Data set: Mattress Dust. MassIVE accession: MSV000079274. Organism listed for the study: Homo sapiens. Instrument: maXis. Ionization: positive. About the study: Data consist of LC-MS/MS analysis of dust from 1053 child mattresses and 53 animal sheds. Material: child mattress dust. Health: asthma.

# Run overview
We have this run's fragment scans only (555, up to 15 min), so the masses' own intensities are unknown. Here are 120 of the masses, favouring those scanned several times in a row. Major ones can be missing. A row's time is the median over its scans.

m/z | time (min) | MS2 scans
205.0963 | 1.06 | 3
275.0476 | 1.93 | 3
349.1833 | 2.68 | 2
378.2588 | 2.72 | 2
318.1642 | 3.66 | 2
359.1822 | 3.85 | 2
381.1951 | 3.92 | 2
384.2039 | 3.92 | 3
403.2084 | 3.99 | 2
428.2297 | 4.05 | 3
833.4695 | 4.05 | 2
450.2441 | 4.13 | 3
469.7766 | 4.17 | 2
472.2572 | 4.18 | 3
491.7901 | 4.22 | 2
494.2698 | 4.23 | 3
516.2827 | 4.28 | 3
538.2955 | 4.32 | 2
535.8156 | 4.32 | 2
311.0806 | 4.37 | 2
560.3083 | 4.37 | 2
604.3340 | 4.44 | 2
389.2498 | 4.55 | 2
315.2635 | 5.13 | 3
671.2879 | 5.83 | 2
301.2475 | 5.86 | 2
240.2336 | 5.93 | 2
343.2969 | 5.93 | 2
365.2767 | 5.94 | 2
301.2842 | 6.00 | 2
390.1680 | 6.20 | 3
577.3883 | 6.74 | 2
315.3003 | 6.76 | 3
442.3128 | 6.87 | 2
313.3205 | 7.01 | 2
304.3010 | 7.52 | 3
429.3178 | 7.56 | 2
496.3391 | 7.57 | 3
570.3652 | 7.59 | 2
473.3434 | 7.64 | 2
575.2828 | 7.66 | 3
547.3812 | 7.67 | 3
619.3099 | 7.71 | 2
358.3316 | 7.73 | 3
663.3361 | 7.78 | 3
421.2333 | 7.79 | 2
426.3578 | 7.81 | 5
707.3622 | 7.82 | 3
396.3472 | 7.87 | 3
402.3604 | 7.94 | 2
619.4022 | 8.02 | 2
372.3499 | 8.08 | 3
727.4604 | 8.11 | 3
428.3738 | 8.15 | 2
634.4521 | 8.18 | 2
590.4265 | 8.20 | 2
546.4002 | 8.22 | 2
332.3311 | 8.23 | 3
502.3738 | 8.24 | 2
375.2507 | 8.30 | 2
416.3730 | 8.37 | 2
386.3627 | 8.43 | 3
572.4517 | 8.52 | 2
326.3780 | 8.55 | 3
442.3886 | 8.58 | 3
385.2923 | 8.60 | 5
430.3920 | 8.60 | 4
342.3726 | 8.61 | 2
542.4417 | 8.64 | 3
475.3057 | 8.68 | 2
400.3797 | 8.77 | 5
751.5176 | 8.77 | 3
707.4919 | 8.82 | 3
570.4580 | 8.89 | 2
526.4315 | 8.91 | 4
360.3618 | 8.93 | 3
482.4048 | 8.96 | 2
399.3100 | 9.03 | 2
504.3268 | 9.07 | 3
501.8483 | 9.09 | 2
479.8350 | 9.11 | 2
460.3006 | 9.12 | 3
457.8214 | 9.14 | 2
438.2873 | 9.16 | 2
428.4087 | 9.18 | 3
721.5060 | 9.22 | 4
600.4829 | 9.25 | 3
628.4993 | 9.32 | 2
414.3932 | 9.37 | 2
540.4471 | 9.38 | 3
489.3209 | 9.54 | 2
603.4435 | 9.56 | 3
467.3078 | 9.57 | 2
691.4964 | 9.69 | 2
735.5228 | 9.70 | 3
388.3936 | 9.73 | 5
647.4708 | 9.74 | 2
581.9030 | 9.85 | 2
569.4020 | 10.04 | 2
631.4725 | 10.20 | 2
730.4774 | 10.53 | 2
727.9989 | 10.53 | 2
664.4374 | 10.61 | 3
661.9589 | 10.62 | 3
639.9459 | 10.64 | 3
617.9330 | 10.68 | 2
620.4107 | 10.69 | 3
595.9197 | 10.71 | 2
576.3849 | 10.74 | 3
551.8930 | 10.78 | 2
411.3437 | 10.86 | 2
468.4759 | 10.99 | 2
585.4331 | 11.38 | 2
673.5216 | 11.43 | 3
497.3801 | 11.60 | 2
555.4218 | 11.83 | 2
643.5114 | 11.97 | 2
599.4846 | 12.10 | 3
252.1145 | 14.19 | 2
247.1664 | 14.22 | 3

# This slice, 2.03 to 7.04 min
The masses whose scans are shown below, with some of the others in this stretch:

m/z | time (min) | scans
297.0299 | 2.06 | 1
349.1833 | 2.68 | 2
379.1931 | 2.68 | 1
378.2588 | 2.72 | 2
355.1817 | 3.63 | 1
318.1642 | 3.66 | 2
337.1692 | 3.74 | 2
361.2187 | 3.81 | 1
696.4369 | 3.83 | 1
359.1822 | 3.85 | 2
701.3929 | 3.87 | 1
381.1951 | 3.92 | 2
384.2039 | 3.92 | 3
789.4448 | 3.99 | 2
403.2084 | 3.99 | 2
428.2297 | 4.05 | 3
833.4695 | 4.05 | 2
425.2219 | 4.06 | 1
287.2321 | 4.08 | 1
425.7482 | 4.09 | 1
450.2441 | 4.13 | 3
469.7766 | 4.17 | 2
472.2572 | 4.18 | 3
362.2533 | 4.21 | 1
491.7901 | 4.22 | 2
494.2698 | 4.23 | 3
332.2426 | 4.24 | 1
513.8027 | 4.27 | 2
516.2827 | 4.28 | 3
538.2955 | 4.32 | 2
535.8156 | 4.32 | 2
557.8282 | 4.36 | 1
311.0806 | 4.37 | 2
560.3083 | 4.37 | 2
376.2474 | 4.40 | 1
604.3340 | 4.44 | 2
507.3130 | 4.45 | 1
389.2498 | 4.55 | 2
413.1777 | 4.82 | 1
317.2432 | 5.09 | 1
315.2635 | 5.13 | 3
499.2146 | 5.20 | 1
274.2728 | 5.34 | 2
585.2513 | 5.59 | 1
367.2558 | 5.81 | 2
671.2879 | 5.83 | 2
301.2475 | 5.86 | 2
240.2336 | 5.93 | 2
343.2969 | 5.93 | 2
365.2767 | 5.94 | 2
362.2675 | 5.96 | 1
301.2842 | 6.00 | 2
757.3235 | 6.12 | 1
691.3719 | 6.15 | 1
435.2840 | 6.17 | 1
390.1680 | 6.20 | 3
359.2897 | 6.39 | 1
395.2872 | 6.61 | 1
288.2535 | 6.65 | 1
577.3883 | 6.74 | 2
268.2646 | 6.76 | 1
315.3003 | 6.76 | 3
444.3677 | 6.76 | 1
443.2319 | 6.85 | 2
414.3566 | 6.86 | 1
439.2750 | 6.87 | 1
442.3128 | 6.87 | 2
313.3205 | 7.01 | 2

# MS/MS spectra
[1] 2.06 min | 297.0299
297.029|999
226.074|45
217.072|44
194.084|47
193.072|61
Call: Likely Ensulizole, O=S(=O)(O)c1ccc2nc(-c3ccccc3)[nH]c2c1 (C13H10N2O3S, [M+Na]+). Class: Benzimidazoles. This ion alone may not settle the call.
Annotated peaks: 193.072 = C11H10N2Na+; 217.072 = C13H10N2Na+; 297.029 = C13H10N2NaO3S+ (precursor)

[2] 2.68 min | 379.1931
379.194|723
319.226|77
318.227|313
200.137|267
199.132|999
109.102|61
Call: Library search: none. No confident formula. Losses from the precursor: C6H12O6 to 199.132. By mass alone: 109.102 C8H13+.

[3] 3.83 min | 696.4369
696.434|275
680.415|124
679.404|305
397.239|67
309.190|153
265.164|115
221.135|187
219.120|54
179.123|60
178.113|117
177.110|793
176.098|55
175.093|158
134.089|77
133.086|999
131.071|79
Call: [M+NH4]+ of C30H62O16; best candidate, uncertain: HO-PEG15-OH, OCCOCCOCCOCCOCCOCCOCCOCCOCCOCCOCCOCCOCCOCCOCCO. Class: Organooxygen compounds.
Annotated peaks: 131.071 = C6H11O3+; 133.086 = C6H13O3+; 177.110 = C8H17O4+; 219.120 = C10H19O5+; 265.164 = C12H25O6+; 309.190 = C14H29O7+; 679.404 = C30H63O16+; 696.434 = C30H66NO16+ (precursor)
Structure candidates for C30H62O16 [M+NH4]+, most likely first: HO-PEG15-OH, OCCOCCOCCOCCOCCOCCOCCOCCOCCOCCOCCOCCOCCOCCOCCO 70%; other 30%

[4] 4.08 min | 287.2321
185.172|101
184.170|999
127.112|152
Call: Likely carboxymethyl-dimethyl-[3-(octanoylamino)propyl]azanium, CCCCCCCC(=O)NCCC[N+](C)(C)CC(=O)[O-] (C15H30N2O3, [M+H]+).
Annotated peaks: 127.112 = C8H15O+ (*C(=O)CCCCCCC); 184.170 = C11H22NO+ (*CCCNC(=O)CCCCCCC)
Structure candidates for C15H30N2O3 [M+H]+, most likely first: carboxymethyl-dimethyl-[3-(octanoylamino)propyl]azanium, CCCCCCCC(=O)NCCC[N+](C)(C)CC(=O)[O-] 82%; other 18%

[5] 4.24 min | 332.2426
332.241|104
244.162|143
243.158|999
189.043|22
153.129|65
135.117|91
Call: C17H34NO5+; most likely C17H34NO5 as [M]+. No structure assigned.
Annotated peaks: 135.117 = C10H15+; 153.129 = C10H17O+; 243.158 = C13H23O4+; 332.241 = C17H34NO5+ (precursor)
Structure candidates for C17H34NO5 [M]+, most likely first: C[N+](C)(CCO)CCOC(=O)CCCCCCCCCC(=O)O (in silico) 16%; other 84%

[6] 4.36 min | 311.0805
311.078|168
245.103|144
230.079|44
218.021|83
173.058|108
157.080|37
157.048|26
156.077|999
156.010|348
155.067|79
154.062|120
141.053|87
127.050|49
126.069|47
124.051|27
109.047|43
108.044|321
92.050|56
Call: Likely Sulfadimethoxine, COc1cc(NS(=O)(=O)c2ccc(N)cc2)nc(OC)n1 (C12H14N4O4S, [M+H]+). Class: Benzene and substituted derivatives.
Annotated peaks: 92.050 = C6H6N+ (*c1ccc(N)cc1); 108.044 = C6H6NO+; 127.050 = C5H7N2O2+; 154.062 = C6H8N3O2+ (*Nc1cc(OC)nc(OC)n1); 156.010 = C6H6NO2S+ (*S(=O)(=O)c1ccc(N)cc1); 156.077 = C6H10N3O2+ (*Nc1cc(OC)nc(OC)n1); 245.103 = C12H13N4O2+; 311.078 = C12H15N4O4S+ (precursor)
Structure candidates for C12H14N4O4S [M+H]+, most likely first: Sulfadimethoxine, COc1cc(NS(=O)(=O)c2ccc(N)cc2)nc(OC)n1 78%; sulphamoprine, COc1cc(OC)nc(NS(=O)(=O)c2ccc(N)cc2)n1 9%; Sulfadoxine, COc1ncnc(NS(=O)(=O)c2ccc(N)cc2)c1OC 5%; other 8%

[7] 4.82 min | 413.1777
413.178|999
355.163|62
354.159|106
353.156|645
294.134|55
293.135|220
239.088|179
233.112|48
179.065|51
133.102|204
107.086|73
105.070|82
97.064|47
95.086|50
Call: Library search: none. Ranked ion formulas (unconfirmed): C15H29N2O11+ 0.14. Losses from the precursor: C2H4O2 to 353.156. By mass alone: 133.102 C10H13+.

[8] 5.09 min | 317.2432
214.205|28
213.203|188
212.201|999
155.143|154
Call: Best ion formula, uncertain: C16H33N2O4+.
Annotated peaks: 155.143 = C10H19O+; 212.201 = C13H26NO+

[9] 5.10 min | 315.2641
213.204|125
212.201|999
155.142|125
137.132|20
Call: [M+H]+ of C17H34N2O3; best candidate, uncertain: 2-[3-(decanoylamino)propyl-dimethylazaniumyl]acetate, CCCCCCCCCC(=O)NCCC[N+](C)(C)CC(=O)[O-].
Annotated peaks: 155.142 = C10H19O+; 212.201 = C13H26NO+
Structure candidates for C17H34N2O3 [M+H]+, most likely first: 2-[3-(decanoylamino)propyl-dimethylazaniumyl]acetate, CCCCCCCCCC(=O)NCCC[N+](C)(C)CC(=O)[O-] 54%; other 46%

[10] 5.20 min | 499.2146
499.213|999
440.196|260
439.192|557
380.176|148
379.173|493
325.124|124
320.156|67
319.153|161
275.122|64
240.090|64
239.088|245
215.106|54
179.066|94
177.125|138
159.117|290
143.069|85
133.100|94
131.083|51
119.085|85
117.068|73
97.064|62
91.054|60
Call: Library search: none. No confident formula. Losses from the precursor: C2H4O2 to 439.192, C6H12O6 to 319.153.

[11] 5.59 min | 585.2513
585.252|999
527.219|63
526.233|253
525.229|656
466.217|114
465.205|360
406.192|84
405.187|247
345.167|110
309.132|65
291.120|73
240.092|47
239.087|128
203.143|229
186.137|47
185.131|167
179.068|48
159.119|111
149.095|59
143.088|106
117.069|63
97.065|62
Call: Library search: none. No confident formula. Losses from the precursor: C2H4O2 to 525.229, C6H12O6 to 405.187.

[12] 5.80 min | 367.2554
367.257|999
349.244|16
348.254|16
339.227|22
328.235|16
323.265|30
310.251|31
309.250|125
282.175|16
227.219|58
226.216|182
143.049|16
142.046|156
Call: [M+Na]+ of C18H36N2O4; probably CCCCCCCCCCCC(=O)NCCN(CCO)CC(=O)O or a near isomer.
Annotated peaks: 142.046 = C4H9NNaO3+; 226.216 = C14H28NO+; 323.265 = C17H36N2NaO2+; 339.227 = C16H32N2NaO4+; 349.244 = C18H34N2NaO3+; 367.257 = C18H36N2NaO4+ (precursor)

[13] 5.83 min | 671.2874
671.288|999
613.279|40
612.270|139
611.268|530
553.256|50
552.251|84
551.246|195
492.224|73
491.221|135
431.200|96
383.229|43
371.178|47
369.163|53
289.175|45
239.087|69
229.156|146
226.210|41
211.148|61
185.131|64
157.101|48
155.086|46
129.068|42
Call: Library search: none. No confident formula. Losses from the precursor: C2H4O2 to 611.268, C6H12O6 to 491.221.

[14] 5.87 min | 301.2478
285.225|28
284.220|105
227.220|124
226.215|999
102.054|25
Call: C16H33N2O3+; most likely C16H32N2O3 as [M+H]+. No structure assigned. Class: Carboxylic acids and derivatives.
Annotated peaks: 226.215 = C14H28NO+; 284.220 = C16H30NO3+
Structure candidates for C16H32N2O3 [M+H]+, most likely first: 2-[2-(dodecanoylamino)ethylamino]acetic acid, CCCCCCCCCCCC(=O)NCCNCC(=O)O 15%; other 85%

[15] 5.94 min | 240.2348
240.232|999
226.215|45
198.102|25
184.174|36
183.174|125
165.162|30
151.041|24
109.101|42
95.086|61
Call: C15H30NO+; most likely C15H29NO as [M+H]+. No structure assigned.
Annotated peaks: 95.086 = C7H11+; 109.101 = C8H13+; 165.162 = C12H21+; 183.174 = C12H23O+; 226.215 = C14H28NO+; 240.232 = C15H30NO+ (precursor)

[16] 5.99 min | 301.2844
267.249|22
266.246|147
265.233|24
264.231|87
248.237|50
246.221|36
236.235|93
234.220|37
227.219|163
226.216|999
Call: C17H37N2O2+; most likely C17H36N2O2 as [M+H]+. No structure assigned.
Annotated peaks: 226.216 = C14H28NO+; 236.235 = C16H30N+; 248.237 = C17H30N+; 266.246 = C17H32NO+
Structure candidates for C17H36N2O2 [M+H]+, most likely first: N-[2-(2-hydroxypropylamino)ethyl]dodecanamide, CCCCCCCCCCCC(=O)NCCNCC(C)O 34%; N-[2-(1-hydroxypropylamino)ethyl]dodecanamide, CCCCCCCCCCCC(=O)NCCNC(O)CC 4%; other 62%

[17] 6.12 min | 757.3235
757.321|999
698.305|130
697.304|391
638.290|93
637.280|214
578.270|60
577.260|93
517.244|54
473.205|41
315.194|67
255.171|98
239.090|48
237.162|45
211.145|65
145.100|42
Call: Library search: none. Ranked ion formulas (unconfirmed): C31H53N2O19+ 0.10. Losses from the precursor: C2H4O2 to 697.304, C6H12O6 to 577.260.

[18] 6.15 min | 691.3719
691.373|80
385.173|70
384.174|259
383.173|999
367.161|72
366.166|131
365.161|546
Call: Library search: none. Ranked ion formulas (unconfirmed): C37H55O12+ 0.15.

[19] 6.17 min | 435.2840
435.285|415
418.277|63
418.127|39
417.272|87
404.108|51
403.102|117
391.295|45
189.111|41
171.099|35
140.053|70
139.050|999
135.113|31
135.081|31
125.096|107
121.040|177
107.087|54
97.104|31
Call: C24H39N2O5+; most likely C24H38N2O5 as [M+H]+. No structure assigned.
Annotated peaks: 107.087 = C8H11+; 121.040 = C6H5N2O+; 125.096 = C8H13O+; 139.050 = C6H7N2O2+; 189.111 = C9H17O4+; 391.295 = C23H39N2O3+; 417.272 = C24H37N2O4+; 435.285 = C24H39N2O5+ (precursor)
Structure candidates for C24H38N2O5 [M+H]+, most likely first: O=C(O)CCCCCCCCCCCCCCCCC(=O)Nc1ncccc1C(=O)O (in silico) 11%; other 89%

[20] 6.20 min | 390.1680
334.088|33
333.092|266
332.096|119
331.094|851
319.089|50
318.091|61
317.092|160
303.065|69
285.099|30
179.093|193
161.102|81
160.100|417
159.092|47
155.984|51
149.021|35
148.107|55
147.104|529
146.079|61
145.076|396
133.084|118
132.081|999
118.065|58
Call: [M]+ of C19H25ClN5O2; best candidate, uncertain: CCN(CC[N+](C)(C)C)c1ccc(N=Nc2ccc([N+](=O)[O-])cc2Cl)cc1. Class: Benzene and substituted derivatives.
Annotated peaks: 118.065 = C8H8N+; 132.081 = C9H10N+; 145.076 = C9H9N2+; 155.984 = C6H3ClNO2+; 303.065 = C14H12ClN4O2+; 331.094 = C16H16ClN4O2+
Structure candidates for C19H25ClN5O2 [M]+, most likely first: CCN(CC[N+](C)(C)C)c1ccc(N=Nc2ccc([N+](=O)[O-])cc2Cl)cc1 67%; other 33%

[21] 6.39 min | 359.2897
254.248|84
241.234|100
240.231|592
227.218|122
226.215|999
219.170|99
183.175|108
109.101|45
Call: C19H39N2O4+; most likely C19H38N2O4 as [M+H]+. No structure assigned.
Annotated peaks: 109.101 = C8H13+; 183.175 = C12H23O+; 219.170 = C10H23N2O3+; 226.215 = C14H28NO+; 240.231 = C15H30NO+; 254.248 = C16H32NO+
Structure candidates for C19H38N2O4 [M+H]+, most likely first: CCCCCCCCCCCC(=O)NCCN(CCO)C(C)C(=O)O 14%; CCCCCCCCCCCC(=O)NCCN(CCO)CCC(=O)O 11%; other 75%

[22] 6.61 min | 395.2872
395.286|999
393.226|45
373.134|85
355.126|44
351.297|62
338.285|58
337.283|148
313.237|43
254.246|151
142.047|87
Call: Tentatively CCCCCCCCCCCCCC(=O)NCCN(CCO)CC(=O)O or a related isomer (C20H40N2O4, [M+Na]+). Class: Carboxylic acids and derivatives. This ion alone may not settle the call.
Annotated peaks: 142.047 = C4H9NNaO3+; 254.246 = C16H32NO+; 351.297 = C19H40N2NaO2+; 395.286 = C20H40N2NaO4+ (precursor)

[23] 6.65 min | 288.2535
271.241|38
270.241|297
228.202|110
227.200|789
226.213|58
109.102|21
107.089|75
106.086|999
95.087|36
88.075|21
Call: [M+H]+ of C16H33NO3; probably Lauryl diethanolamide, CCCCCCCCCCCC(=O)N(CCO)CCO or a near isomer. Class: Fatty Acyls.
Annotated peaks: 106.086 = C4H12NO2+; 227.200 = C14H27O2+; 270.241 = C16H32NO2+

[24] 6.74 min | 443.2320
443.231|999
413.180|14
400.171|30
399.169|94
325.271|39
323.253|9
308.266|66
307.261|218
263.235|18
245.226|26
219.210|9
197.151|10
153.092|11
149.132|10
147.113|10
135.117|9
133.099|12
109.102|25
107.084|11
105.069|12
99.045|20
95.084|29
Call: The ion is C28H31N2O3+. A better scan would help confirm this.

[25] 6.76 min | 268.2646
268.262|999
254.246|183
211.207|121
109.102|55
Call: C17H34NO+; most likely C17H33NO as [M+H]+. No structure assigned.
Annotated peaks: 109.102 = C8H13+; 211.207 = C14H27O+; 254.246 = C16H32NO+; 268.262 = C17H34NO+ (precursor)

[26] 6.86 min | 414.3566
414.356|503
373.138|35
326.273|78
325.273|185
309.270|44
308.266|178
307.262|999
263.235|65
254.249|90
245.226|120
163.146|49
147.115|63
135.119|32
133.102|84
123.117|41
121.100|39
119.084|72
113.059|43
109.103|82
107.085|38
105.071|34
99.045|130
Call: Best ion formula, uncertain: C24H48NO4+. Some main peaks are unassigned, so the spectrum may be mixed.

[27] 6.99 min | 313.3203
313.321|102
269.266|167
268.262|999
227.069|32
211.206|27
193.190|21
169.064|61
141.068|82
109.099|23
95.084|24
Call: [M+H]+ of C19H40N2O; probably N-[3-(dimethylamino)propyl]tetradecanamide, CCCCCCCCCCCCCC(=O)NCCCN(C)C or a near isomer. Class: Fatty Acyls.
Annotated peaks: 268.262 = C17H34NO+; 313.321 = C19H41N2O+ (precursor)

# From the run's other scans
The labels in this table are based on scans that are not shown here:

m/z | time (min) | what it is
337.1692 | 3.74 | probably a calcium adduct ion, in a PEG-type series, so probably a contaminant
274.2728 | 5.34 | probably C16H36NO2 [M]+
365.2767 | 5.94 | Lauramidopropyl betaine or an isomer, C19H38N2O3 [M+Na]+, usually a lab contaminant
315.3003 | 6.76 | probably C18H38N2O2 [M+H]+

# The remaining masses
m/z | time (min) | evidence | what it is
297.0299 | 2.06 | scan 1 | likely Ensulizole, C13H10N2O3S [M+Na]+, usually a lab contaminant
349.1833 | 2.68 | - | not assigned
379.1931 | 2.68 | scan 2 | not assigned
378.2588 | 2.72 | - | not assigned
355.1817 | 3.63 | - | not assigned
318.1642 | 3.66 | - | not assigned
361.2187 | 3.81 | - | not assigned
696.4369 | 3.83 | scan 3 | tentatively HO-PEG15-OH, C30H62O16 [M+NH4]+, usually a lab contaminant
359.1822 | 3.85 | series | probably an ethoxylated polymer, in a series with steps of C2H4O
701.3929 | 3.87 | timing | probably [M+Na]+ of the molecule that gives 696.4369 (tentatively HO-PEG15-OH), usually a lab contaminant
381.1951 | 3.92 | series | probably an ethoxylated polymer, in a series with steps of C2H4O
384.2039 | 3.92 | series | probably an ethoxylated polymer, in a series with steps of C2H4O
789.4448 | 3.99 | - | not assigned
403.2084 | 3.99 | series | probably an ethoxylated polymer, in a series with steps of C2H4O
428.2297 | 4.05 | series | probably an ethoxylated polymer, in a series with steps of C2H4O
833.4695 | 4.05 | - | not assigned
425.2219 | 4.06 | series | probably an ethoxylated polymer, in a series with steps of C2H4O
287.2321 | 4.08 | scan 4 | likely carboxymethyl-dimethyl-[3-(octanoylamino)propyl]azanium, C15H30N2O3 [M+H]+, usually a lab contaminant
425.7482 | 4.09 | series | probably an ethoxylated polymer, in a series with steps of C2H4O
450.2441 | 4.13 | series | probably an ethoxylated polymer, in a series with steps of C2H4O
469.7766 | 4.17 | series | probably an ethoxylated polymer, in a series with steps of C2H4O
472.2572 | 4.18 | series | probably an ethoxylated polymer, in a series with steps of C2H4O
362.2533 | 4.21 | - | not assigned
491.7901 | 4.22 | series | probably an ethoxylated polymer, in a series with steps of C2H4O
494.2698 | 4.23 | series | probably an ethoxylated polymer, in a series with steps of C2H4O
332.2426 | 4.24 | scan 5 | probably C17H34NO5 [M]+
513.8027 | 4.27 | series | probably an ethoxylated polymer, in a series with steps of C2H4O
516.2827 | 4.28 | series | probably an ethoxylated polymer, in a series with steps of C2H4O
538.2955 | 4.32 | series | probably an ethoxylated polymer, in a series with steps of C2H4O
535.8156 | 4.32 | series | probably an ethoxylated polymer, in a series with steps of C2H4O
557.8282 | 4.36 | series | probably an ethoxylated polymer, in a series with steps of C2H4O
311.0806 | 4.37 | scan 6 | likely Sulfadimethoxine, C12H14N4O4S [M+H]+, often an added standard
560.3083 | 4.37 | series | probably an ethoxylated polymer, in a series with steps of C2H4O
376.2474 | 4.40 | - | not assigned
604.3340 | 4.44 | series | probably an ethoxylated polymer, in a series with steps of C2H4O
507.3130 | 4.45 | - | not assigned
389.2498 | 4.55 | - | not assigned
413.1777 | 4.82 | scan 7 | not assigned
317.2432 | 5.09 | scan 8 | tentatively C16H33N2O4+
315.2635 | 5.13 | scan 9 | tentatively 2-[3-(decanoylamino)propyl-dimethylazaniumyl]acetate, C17H34N2O3 [M+H]+, usually a lab contaminant
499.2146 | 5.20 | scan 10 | not assigned
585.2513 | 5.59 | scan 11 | not assigned
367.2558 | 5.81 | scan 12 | likely CCCCCCCCCCCC(=O)NCCN(CCO)CC(=O)O or an isomer, C18H36N2O4 [M+Na]+, usually a lab contaminant
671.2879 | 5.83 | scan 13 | not assigned
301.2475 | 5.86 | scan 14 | probably C16H32N2O3 [M+H]+
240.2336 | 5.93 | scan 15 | probably C15H29NO [M+H]+
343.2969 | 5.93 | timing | probably [M+H]+ of the molecule that gives 365.2767 (Lauramidopropyl betaine or an isomer), usually a lab contaminant
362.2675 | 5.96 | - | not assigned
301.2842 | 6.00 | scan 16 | probably C17H36N2O2 [M+H]+
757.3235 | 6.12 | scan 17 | not assigned
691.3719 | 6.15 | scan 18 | not assigned
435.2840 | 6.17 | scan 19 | probably C24H38N2O5 [M+H]+
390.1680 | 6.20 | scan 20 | tentatively CCN(CC[N+](C)(C)C)c1ccc(N=Nc2ccc([N+](=O)[O-])cc2Cl)cc1, C19H25ClN5O2 [M]+, usually a lab contaminant
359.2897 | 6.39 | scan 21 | probably C19H38N2O4 [M+H]+
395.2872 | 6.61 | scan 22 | tentatively CCCCCCCCCCCCCC(=O)NCCN(CCO)CC(=O)O or an isomer, C20H40N2O4 [M+Na]+, usually a lab contaminant
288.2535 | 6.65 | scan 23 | likely Lauryl diethanolamide or an isomer, C16H33NO3 [M+H]+, usually a lab contaminant
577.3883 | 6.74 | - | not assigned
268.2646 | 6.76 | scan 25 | probably C17H33NO [M+H]+
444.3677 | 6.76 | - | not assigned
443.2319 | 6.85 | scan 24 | probably C28H31N2O3+
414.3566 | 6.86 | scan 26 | tentatively C24H48NO4+ (the spectrum may be mixed)
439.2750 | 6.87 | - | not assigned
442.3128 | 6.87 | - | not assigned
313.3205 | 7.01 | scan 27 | likely N-[3-(dimethylamino)propyl]tetradecanamide or an isomer, C19H40N2O [M+H]+, usually a lab contaminant

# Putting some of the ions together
- At 3.83 min, 2 masses probably come from one molecule, tentatively HO-PEG15-OH (C30H62O16), usually a lab contaminant: 696.4369 [M+NH4]+ and 701.3929 [M+Na]+.
- At 5.94 min, 2 masses probably come from one molecule, Lauramidopropyl betaine or an isomer (C19H38N2O3), usually a lab contaminant: 365.2767 [M+Na]+ and 343.2969 [M+H]+.